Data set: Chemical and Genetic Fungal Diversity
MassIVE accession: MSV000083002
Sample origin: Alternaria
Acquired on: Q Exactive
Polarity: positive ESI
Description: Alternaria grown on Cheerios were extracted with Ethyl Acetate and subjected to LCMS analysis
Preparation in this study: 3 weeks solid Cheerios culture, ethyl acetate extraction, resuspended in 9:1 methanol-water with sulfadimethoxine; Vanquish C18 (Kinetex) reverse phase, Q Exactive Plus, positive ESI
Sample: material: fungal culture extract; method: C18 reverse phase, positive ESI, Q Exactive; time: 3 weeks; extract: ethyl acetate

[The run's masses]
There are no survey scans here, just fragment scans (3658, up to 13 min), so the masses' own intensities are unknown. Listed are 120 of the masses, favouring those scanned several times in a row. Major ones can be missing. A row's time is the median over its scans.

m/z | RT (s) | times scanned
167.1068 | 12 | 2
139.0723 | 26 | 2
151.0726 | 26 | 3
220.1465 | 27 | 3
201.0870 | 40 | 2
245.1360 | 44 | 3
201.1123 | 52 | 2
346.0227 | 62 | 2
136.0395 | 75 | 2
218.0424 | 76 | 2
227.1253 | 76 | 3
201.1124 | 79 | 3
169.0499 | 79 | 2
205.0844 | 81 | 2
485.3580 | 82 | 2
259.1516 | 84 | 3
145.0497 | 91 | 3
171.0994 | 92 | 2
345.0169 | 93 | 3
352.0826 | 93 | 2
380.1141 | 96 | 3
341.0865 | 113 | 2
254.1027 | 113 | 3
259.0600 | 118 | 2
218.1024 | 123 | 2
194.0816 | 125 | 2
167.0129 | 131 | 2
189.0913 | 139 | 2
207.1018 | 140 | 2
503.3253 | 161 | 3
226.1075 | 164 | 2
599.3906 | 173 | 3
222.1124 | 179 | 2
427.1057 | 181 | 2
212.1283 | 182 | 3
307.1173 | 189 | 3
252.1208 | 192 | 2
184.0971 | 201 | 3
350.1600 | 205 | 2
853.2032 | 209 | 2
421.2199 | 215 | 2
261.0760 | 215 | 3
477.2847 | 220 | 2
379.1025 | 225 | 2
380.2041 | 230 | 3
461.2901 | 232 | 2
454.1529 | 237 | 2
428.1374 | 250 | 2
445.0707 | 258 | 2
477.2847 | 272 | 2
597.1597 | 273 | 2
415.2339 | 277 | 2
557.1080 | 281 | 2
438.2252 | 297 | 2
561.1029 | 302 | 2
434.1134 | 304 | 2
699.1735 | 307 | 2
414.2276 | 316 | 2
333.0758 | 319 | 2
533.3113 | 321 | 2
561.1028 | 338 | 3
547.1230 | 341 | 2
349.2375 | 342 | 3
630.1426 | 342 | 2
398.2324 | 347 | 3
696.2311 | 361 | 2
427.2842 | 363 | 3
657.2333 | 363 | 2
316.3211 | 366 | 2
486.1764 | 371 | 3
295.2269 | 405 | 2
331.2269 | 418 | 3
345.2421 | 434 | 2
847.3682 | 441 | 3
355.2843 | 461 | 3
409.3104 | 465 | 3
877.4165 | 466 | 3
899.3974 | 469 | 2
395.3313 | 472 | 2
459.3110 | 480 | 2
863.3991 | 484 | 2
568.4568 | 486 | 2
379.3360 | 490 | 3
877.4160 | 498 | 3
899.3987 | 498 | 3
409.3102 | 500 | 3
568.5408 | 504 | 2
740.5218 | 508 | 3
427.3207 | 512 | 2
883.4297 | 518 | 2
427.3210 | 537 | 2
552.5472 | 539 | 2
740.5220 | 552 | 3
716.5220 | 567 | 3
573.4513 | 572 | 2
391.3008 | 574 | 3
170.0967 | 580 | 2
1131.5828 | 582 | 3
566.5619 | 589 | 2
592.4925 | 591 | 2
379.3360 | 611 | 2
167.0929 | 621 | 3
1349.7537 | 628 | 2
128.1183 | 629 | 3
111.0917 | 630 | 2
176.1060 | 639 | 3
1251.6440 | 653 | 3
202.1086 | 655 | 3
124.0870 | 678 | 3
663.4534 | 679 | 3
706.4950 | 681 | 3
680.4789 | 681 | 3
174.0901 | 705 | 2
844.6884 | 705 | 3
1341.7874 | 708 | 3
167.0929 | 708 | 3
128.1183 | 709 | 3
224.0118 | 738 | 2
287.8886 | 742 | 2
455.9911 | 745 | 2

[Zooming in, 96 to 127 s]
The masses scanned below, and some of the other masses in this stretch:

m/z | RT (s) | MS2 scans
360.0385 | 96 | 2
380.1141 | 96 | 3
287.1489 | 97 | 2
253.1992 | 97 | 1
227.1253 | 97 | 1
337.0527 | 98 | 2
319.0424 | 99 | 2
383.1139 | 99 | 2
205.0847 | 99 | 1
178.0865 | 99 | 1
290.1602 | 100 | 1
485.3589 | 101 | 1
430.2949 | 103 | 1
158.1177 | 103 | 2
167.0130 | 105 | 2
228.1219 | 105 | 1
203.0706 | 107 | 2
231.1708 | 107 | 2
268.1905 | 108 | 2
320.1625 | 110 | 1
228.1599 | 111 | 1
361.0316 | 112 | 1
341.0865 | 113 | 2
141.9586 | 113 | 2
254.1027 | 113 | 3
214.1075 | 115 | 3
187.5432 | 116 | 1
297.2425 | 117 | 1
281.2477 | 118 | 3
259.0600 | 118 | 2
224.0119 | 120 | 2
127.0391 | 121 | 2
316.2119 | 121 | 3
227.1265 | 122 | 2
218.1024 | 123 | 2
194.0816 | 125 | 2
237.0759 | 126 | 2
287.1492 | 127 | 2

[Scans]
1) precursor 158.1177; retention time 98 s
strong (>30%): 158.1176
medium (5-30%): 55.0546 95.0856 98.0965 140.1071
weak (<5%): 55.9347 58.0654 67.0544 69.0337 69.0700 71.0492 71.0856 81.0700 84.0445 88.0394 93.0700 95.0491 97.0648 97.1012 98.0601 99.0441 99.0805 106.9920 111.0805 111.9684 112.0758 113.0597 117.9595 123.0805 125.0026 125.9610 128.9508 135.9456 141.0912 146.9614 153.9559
Ion formula C8H16NO2+; adduct and structure open.
Peak formulas, by exact mass: 55.0546 C4H7+ | 58.0654 C3H8N+ | 67.0544 C5H7+ (C3H9NO2 lost) | 69.0337 C4H5O+ (C4H11NO lost) | 69.0700 C5H9+ (C3H7NO2 lost) | 71.0492 C4H7O+ (C4H9NO lost) | 71.0856 C5H11+ (C3H5NO2 lost) | 81.0700 C6H9+ (C2H7NO2 lost) | 84.0445 C4H6NO+ (C4H10O lost) | 88.0394 C3H6NO2+ (C5H10 lost) | 93.0700 C7H9+ | 95.0491 C6H7O+ | 95.0856 C7H11+ (CH5NO2 lost) | 97.0648 C6H9O+ (C2H7NO lost) | 97.1012 C7H13+ (CH3NO2 lost) | 98.0601 C5H8NO+ (C3H8O lost) | 98.0965 C6H12N+ (C2H4O2 lost) | 99.0441 C5H7O2+ (C3H9N lost) | 99.0805 C6H11O+ (C2H5NO lost) | 111.0805 C7H11O+ (CH5NO lost) | 112.0758 C6H10NO+ (C2H6O lost) | 113.0597 C6H9O2+ (C2H7N lost) | 123.0805 C8H11O+ (H2O + NH3 lost) | 140.1071 C8H14NO+ (H2O lost) | 141.0912 C8H13O2+ (NH3 lost) | 158.1176 precursor

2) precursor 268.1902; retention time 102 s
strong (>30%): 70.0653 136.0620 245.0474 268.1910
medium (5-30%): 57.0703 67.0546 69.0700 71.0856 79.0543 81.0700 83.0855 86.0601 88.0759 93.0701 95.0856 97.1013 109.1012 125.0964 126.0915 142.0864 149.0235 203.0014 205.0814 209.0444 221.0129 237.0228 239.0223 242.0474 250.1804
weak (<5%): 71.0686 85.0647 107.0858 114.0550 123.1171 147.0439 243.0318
Ion formula C15H26NO3+; adduct and structure open.
Peak formulas, by exact mass: 57.0703 C4H9+ | 67.0546 C5H7+ | 69.0700 C5H9+ | 70.0653 C4H8N+ | 71.0856 C5H11+ | 79.0543 C6H7+ | 81.0700 C6H9+ | 83.0855 C6H11+ | 86.0601 C4H8NO+ | 88.0759 C4H10NO+ | 93.0701 C7H9+ | 95.0856 C7H11+ | 97.1013 C7H13+ | 107.0858 C8H11+ | 109.1012 C8H13+ | 114.0550 C5H8NO2+ | 125.0964 C8H13O+ | 126.0915 C7H12NO+ | 142.0864 C7H12NO2+ | 147.0439 C9H7O2+ | 250.1804 C15H24NO2+ (H2O lost) | 268.1910 precursor

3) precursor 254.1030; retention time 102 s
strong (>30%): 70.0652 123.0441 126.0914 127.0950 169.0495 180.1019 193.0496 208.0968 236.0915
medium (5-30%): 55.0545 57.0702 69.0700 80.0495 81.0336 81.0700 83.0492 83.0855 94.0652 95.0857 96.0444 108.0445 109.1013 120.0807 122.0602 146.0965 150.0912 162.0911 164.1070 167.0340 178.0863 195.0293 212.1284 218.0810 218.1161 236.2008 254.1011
Ion formula C12H16NO5+; adduct and structure open.
Peak formulas, by exact mass: 55.0545 C4H7+ | 57.0702 C4H9+ | 69.0700 C5H9+ | 70.0652 C4H8N+ | 80.0495 C5H6N+ | 81.0336 C5H5O+ | 81.0700 C6H9+ | 83.0492 C5H7O+ | 83.0855 C6H11+ | 94.0652 C6H8N+ | 95.0857 C7H11+ | 96.0444 C5H6NO+ | 108.0445 C6H6NO+ | 109.1013 C8H13+ | 120.0807 C8H10N+ | 122.0602 C7H8NO+ | 123.0441 C7H7O2+ | 126.0914 C7H12NO+ | 146.0965 C10H12N+ | 150.0912 C9H12NO+ | 162.0911 C10H12NO+ (C2H4O4 lost) | 164.1070 C10H14NO+ (C2H2O4 lost) | 167.0340 C8H7O4+ (C4H9NO lost) | 169.0495 C8H9O4+ (C4H7NO lost) | 178.0863 C10H12NO2+ (C2H4O3 lost) | 180.1019 C10H14NO2+ (C2H2O3 lost) | 193.0496 C10H9O4+ (C2H7NO lost) | 195.0293 C9H7O5+ (C3H9N lost) | 208.0968 C11H14NO3+ (CH2O2 lost) | 218.0810 C12H12NO3+ (2 H2O lost) | 236.0915 C12H14NO4+ (H2O lost) | 254.1011 precursor

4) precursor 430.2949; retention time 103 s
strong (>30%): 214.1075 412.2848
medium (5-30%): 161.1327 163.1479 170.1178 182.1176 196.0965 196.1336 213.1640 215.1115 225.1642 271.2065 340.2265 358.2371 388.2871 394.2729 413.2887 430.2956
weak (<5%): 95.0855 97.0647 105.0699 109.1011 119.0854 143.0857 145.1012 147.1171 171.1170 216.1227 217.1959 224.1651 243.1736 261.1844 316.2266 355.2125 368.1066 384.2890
Level 2: C26H39NO4 | [M+H]+ | CCC(C)c1c(O)c(C(=O)C2C3C(C)CC(C)CC3C=CC2C2(C)OC2C)c(O)n1C.
Peak formulas, by exact mass: 95.0855 C7H11+ | 97.0647 C6H9O+ | 105.0699 C8H9+ | 109.1011 C8H13+ | 119.0854 C9H11+ | 143.0857 C11H11+ | 145.1012 C11H13+ | 147.1171 C11H15+ | 161.1327 C12H17+ | 163.1479 C12H19+ | 170.1178 C9H16NO2+ from *c1c(O)c(C(C)CC)n(C)c1O | 171.1170 C13H15+ | 182.1176 C10H16NO2+ | 196.0965 C10H14NO3+ from *C(=O)c1c(O)c(C(C)CC)n(C)c1O | 196.1336 C11H18NO2+ | 213.1640 C16H21+ | 214.1075 C10H16NO4+ | 217.1959 C16H25+ | 224.1651 C13H22NO2+ | 225.1642 C17H21+ | 243.1736 C17H23O+ | 261.1844 C17H25O2+ from *C(=O)C1C2C(C)CC(C)CC2C=CC1C1(C)OC1C | 316.2266 C20H30NO2+ | 340.2265 C22H30NO2+ (C4H10O2 lost) | 358.2371 C22H32NO3+ from *C1C=CC2CC(C)CC(C)C2C1C(=O)c1c(O)c(C(C)CC)n(C)c1O | 384.2890 C25H38NO2+ (CH2O2 lost) | 394.2729 C26H36NO2+ (2 H2O lost) | 412.2848 C26H38NO3+ (H2O lost) | 430.2956 precursor

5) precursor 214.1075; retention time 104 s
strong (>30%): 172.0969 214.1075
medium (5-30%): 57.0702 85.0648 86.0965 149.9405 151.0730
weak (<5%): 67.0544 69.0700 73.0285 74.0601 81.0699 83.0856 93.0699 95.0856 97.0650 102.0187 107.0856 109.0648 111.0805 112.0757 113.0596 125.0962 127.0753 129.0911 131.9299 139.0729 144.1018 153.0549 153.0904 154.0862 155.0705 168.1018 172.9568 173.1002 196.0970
Ion formula C10H16NO4+; adduct and structure open.
Peak formulas, by exact mass: 57.0702 C4H9+ | 85.0648 C5H9O+ | 86.0965 C5H12N+ | 172.0969 C8H14NO3+ (C2H2O lost) | 214.1075 precursor

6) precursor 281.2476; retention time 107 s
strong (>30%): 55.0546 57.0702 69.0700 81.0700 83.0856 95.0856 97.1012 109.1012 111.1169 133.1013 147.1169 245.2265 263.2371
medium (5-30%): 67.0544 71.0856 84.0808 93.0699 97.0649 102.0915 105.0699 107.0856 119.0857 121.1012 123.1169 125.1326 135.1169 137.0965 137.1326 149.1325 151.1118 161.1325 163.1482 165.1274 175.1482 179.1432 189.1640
Lipid FA 18:2 (C18H32O2, [M+H]+), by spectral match. Belongs to fatty acid.
Peak formulas, by exact mass: 57.0702 C4H9+ | 67.0544 C5H7+ | 69.0700 C5H9+ | 71.0856 C5H11+ | 81.0700 C6H9+ | 83.0856 C6H11+ | 93.0699 C7H9+ | 95.0856 C7H11+ | 97.0649 C6H9O+ | 97.1012 C7H13+ | 105.0699 C8H9+ | 107.0856 C8H11+ | 109.1012 C8H13+ | 111.1169 C8H15+ | 119.0857 C9H11+ | 121.1012 C9H13+ | 123.1169 C9H15+ | 125.1326 C9H17+ | 133.1013 C10H13+ | 135.1169 C10H15+ | 137.0965 C9H13O+ | 137.1326 C10H17+ | 147.1169 C11H15+ | 149.1325 C11H17+ | 151.1118 C10H15O+ | 163.1482 C12H19+ | 165.1274 C11H17O+ | 179.1432 C12H19O+ | 245.2265 C18H29+ (2 H2O lost) | 263.2371 C18H31O+ (H2O lost)

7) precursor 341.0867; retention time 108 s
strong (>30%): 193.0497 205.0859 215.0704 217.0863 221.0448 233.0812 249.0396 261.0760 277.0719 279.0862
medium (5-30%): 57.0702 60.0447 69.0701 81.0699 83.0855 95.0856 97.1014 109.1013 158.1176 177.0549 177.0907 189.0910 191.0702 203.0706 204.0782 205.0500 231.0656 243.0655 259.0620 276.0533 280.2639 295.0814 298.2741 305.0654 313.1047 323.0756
Likely formula C15H16O9 ([M+H]+, ion C15H17O9+).
Peak formulas, by exact mass: 57.0702 C4H9+ | 69.0701 C5H9+ | 81.0699 C6H9+ | 83.0855 C6H11+ | 95.0856 C7H11+ | 97.1014 C7H13+ | 109.1013 C8H13+ | 177.0549 C10H9O3+ | 177.0907 C11H13O2+ | 189.0910 C12H13O2+ | 191.0702 C11H11O3+ | 193.0497 C10H9O4+ | 203.0706 C12H11O3+ | 204.0782 C12H12O3+• | 205.0500 C11H9O4+ | 205.0859 C12H13O3+ | 215.0704 C13H11O3+ | 217.0863 C13H13O3+ | 221.0448 C11H9O5+ | 231.0656 C13H11O4+ | 233.0812 C13H13O4+ | 243.0655 C14H11O4+ | 249.0396 C12H9O6+ (C3H8O3 lost) | 261.0760 C14H13O5+ (CH4O4 lost) | 277.0719 C14H13O6+ (CH2O2 + H2O lost) | 279.0862 C14H15O6+ (CH2O3 lost) | 295.0814 C14H15O7+ (CH2O2 lost) | 305.0654 C15H13O7+ (2 H2O lost) | 323.0756 C15H15O8+ (H2O lost)

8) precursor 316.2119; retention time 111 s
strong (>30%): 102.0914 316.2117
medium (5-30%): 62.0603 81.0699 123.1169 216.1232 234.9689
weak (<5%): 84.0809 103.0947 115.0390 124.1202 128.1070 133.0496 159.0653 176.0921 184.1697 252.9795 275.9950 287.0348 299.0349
Likely formula C16H29NO5 ([M+H]+, ion C16H30NO5+). Likely class: Fatty Acyls.
Chance of each structure for C16H29NO5 [M+H]+: COC(=O)CCC(=O)OCCN1C(C)(C)CC(O)CC1(C)C (0.11) | CC1(C)CC(OC(=O)CCCC(=O)O)CC(C)(C)N1CCO (in silico) (0.03) | COC(=O)CCC(=O)OC1CC(C)(C)N(CCO)C(C)(C)C1 (in silico) (0.03) | not listed (0.83)
Peak formulas, by exact mass: 62.0603 C2H8NO+ | 81.0699 C6H9+ | 102.0914 C5H12NO+ | 115.0390 C5H7O3+ | 123.1169 C9H15+ | 128.1070 C7H14NO+ | 216.1232 C10H18NO4+ | 316.2117 precursor

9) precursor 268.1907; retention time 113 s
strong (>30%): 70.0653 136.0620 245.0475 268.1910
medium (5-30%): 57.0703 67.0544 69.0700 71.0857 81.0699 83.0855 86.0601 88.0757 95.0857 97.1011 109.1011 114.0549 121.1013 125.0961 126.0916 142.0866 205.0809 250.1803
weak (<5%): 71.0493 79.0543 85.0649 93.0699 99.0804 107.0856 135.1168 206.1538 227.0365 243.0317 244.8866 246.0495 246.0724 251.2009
Ion formula C15H26NO3+; adduct and structure open.
Peak formulas, by exact mass: 57.0703 C4H9+ | 67.0544 C5H7+ | 69.0700 C5H9+ | 70.0653 C4H8N+ | 71.0493 C4H7O+ | 71.0857 C5H11+ | 81.0699 C6H9+ | 83.0855 C6H11+ | 86.0601 C4H8NO+ | 88.0757 C4H10NO+ | 95.0857 C7H11+ | 97.1011 C7H13+ | 107.0856 C8H11+ | 109.1011 C8H13+ | 114.0549 C5H8NO2+ | 121.1013 C9H13+ | 125.0961 C8H13O+ | 126.0916 C7H12NO+ | 135.1168 C10H15+ | 142.0866 C7H12NO2+ | 250.1803 C15H24NO2+ (H2O lost) | 268.1910 precursor

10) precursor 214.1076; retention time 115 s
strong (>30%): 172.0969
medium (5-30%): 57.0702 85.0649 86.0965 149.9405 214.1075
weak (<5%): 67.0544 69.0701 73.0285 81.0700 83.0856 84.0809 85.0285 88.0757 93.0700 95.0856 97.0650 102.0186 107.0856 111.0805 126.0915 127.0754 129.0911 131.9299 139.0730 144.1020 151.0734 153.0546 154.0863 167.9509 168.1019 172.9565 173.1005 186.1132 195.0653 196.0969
Ion formula C10H16NO4+; adduct and structure open.
Peak formulas, by exact mass: 57.0702 C4H9+ | 85.0649 C5H9O+ | 86.0965 C5H12N+ | 172.0969 C8H14NO3+ (C2H2O lost) | 214.1075 precursor

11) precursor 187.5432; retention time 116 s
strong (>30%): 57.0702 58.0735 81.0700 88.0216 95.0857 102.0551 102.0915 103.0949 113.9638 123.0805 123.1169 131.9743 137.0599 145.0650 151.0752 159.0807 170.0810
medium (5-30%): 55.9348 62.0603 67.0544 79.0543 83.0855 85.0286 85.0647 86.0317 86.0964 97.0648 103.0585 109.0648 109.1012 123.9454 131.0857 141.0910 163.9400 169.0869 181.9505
No annotation.

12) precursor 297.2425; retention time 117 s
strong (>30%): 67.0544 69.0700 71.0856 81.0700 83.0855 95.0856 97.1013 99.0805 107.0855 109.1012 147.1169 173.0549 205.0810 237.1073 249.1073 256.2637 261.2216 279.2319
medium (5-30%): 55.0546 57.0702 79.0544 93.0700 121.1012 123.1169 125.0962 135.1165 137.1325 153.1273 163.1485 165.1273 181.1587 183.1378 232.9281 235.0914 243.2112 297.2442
Ion formula C18H33O3+; adduct and structure open.
Peak formulas, by exact mass: 55.0546 C4H7+ | 57.0702 C4H9+ | 67.0544 C5H7+ | 69.0700 C5H9+ | 71.0856 C5H11+ | 79.0544 C6H7+ | 81.0700 C6H9+ | 83.0855 C6H11+ | 93.0700 C7H9+ | 95.0856 C7H11+ | 97.1013 C7H13+ | 99.0805 C6H11O+ | 107.0855 C8H11+ | 109.1012 C8H13+ | 121.1012 C9H13+ | 123.1169 C9H15+ | 125.0962 C8H13O+ | 135.1165 C10H15+ | 137.1325 C10H17+ | 147.1169 C11H15+ | 153.1273 C10H17O+ | 163.1485 C12H19+ | 165.1273 C11H17O+ | 181.1587 C12H21O+ | 183.1378 C11H19O2+ | 243.2112 C18H27+ (3 H2O lost) | 261.2216 C18H29O+ (2 H2O lost) | 279.2319 C18H31O2+ (H2O lost) | 297.2442 precursor

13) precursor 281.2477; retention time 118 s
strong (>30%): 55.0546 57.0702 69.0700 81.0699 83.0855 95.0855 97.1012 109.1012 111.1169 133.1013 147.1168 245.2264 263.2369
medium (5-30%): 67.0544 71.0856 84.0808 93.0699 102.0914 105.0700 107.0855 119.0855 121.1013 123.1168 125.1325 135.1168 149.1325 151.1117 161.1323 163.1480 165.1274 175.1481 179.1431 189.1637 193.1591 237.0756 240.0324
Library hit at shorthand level: FA 18:2 | C18H32O2 | [M+H]+. Class: fatty acid.
Peak formulas, by exact mass: 57.0702 C4H9+ | 67.0544 C5H7+ | 69.0700 C5H9+ | 71.0856 C5H11+ | 81.0699 C6H9+ | 83.0855 C6H11+ | 93.0699 C7H9+ | 95.0855 C7H11+ | 97.1012 C7H13+ | 105.0700 C8H9+ | 107.0855 C8H11+ | 109.1012 C8H13+ | 111.1169 C8H15+ | 119.0855 C9H11+ | 121.1013 C9H13+ | 123.1168 C9H15+ | 125.1325 C9H17+ | 133.1013 C10H13+ | 135.1168 C10H15+ | 147.1168 C11H15+ | 149.1325 C11H17+ | 151.1117 C10H15O+ | 163.1480 C12H19+ | 165.1274 C11H17O+ | 179.1431 C12H19O+ | 193.1591 C13H21O+ (C5H12O lost) | 245.2264 C18H29+ (2 H2O lost) | 263.2369 C18H31O+ (H2O lost)

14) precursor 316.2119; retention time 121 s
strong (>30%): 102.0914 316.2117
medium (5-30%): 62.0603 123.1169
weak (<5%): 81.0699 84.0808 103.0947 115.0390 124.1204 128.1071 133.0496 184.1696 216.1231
Likely formula C16H29NO5 ([M+H]+, ion C16H30NO5+). Likely class: Fatty Acyls.
Chance of each structure for C16H29NO5 [M+H]+: COC(=O)CCC(=O)OCCN1C(C)(C)CC(O)CC1(C)C (0.11) | CC1(C)CC(OC(=O)CCCC(=O)O)CC(C)(C)N1CCO (in silico) (0.03) | COC(=O)CCC(=O)OC1CC(C)(C)N(CCO)C(C)(C)C1 (in silico) (0.03) | not listed (0.83)
Peak formulas, by exact mass: 62.0603 C2H8NO+ | 81.0699 C6H9+ | 102.0914 C5H12NO+ | 123.1169 C9H15+ | 316.2117 precursor

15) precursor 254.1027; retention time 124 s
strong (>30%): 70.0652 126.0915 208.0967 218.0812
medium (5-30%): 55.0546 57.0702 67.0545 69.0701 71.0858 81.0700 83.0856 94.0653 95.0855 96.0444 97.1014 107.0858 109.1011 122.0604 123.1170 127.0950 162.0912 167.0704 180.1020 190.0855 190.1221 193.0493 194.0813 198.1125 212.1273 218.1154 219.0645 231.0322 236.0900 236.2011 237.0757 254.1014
Ion formula C12H16NO5+; adduct and structure open.
Peak formulas, by exact mass: 55.0546 C4H7+ | 57.0702 C4H9+ | 67.0545 C5H7+ | 69.0701 C5H9+ | 70.0652 C4H8N+ | 71.0858 C5H11+ | 81.0700 C6H9+ | 83.0856 C6H11+ | 94.0653 C6H8N+ | 95.0855 C7H11+ | 96.0444 C5H6NO+ | 97.1014 C7H13+ | 107.0858 C8H11+ | 109.1011 C8H13+ | 122.0604 C7H8NO+ | 123.1170 C9H15+ | 126.0915 C7H12NO+ | 162.0912 C10H12NO+ (C2H4O4 lost) | 167.0704 C9H11O3+ (C3H5NO2 lost) | 180.1020 C10H14NO2+ (C2H2O3 lost) | 190.0855 C11H12NO2+ (CH2O2 + H2O lost) | 193.0493 C10H9O4+ (C2H7NO lost) | 194.0813 C10H12NO3+ (C2H4O2 lost) | 198.1125 C10H16NO3+ (C2O2 lost) | 208.0967 C11H14NO3+ (CH2O2 lost) | 218.0812 C12H12NO3+ (2 H2O lost) | 219.0645 C12H11O4+ (H2O + NH3 lost) | 237.0757 C12H13O5+ (NH3 lost) | 254.1014 precursor

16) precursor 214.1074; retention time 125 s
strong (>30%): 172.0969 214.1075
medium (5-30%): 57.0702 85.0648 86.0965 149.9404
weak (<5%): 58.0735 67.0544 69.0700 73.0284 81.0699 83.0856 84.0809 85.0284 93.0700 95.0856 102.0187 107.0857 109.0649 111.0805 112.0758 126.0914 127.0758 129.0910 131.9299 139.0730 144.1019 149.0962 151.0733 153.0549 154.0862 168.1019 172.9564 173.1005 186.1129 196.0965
Ion formula C10H16NO4+; adduct and structure open.
Peak formulas, by exact mass: 57.0702 C4H9+ | 85.0648 C5H9O+ | 86.0965 C5H12N+ | 168.1019 C9H14NO2+ (CH2O2 lost) | 172.0969 C8H14NO3+ (C2H2O lost) | 214.1075 precursor

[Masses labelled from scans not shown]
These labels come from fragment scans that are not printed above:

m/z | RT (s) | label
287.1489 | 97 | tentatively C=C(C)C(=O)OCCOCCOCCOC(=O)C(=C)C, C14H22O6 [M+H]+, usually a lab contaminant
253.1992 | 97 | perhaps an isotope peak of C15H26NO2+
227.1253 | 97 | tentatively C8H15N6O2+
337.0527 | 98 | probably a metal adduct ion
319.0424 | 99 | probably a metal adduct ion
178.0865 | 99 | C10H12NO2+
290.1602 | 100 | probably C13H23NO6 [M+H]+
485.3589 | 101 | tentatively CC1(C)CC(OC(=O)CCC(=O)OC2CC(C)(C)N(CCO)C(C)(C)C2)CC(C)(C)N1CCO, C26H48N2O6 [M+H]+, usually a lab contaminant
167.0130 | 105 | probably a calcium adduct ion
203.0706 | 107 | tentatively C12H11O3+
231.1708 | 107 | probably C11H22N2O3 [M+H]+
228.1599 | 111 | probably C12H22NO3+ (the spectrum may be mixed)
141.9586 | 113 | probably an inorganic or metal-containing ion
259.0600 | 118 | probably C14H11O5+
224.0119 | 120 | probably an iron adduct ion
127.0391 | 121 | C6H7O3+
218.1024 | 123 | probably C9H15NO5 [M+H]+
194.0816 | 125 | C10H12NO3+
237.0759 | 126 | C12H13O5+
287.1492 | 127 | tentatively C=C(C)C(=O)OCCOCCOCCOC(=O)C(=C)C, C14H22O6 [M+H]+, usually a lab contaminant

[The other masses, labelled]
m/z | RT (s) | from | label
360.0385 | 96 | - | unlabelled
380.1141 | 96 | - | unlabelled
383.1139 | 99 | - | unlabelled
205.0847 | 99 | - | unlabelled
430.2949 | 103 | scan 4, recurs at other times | putatively CCC(C)c1c(O)c(C(=O)C2C3C(C)CC(C)CC3C=CC2C2(C)OC2C)c(O)n1C, C26H39NO4 [M+H]+ (perhaps background, or a peak's tail)
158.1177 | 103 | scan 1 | C8H16NO2+
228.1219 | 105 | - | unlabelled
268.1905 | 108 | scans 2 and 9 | C15H26NO3+
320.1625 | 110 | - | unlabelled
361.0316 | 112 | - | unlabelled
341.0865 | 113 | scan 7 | probably C15H16O9 [M+H]+
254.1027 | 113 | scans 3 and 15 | C12H16NO5+
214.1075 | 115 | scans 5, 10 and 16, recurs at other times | C10H16NO4+ (perhaps background, or a peak's tail)
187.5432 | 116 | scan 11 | unlabelled
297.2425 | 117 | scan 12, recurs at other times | C18H33O3+ (perhaps background, or a peak's tail)
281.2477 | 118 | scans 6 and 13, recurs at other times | putatively FA 18:2, C18H32O2 [M+H]+ (perhaps background, or a peak's tail)
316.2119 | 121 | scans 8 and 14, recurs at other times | probably C16H29NO5 [M+H]+ (perhaps background, or a peak's tail)
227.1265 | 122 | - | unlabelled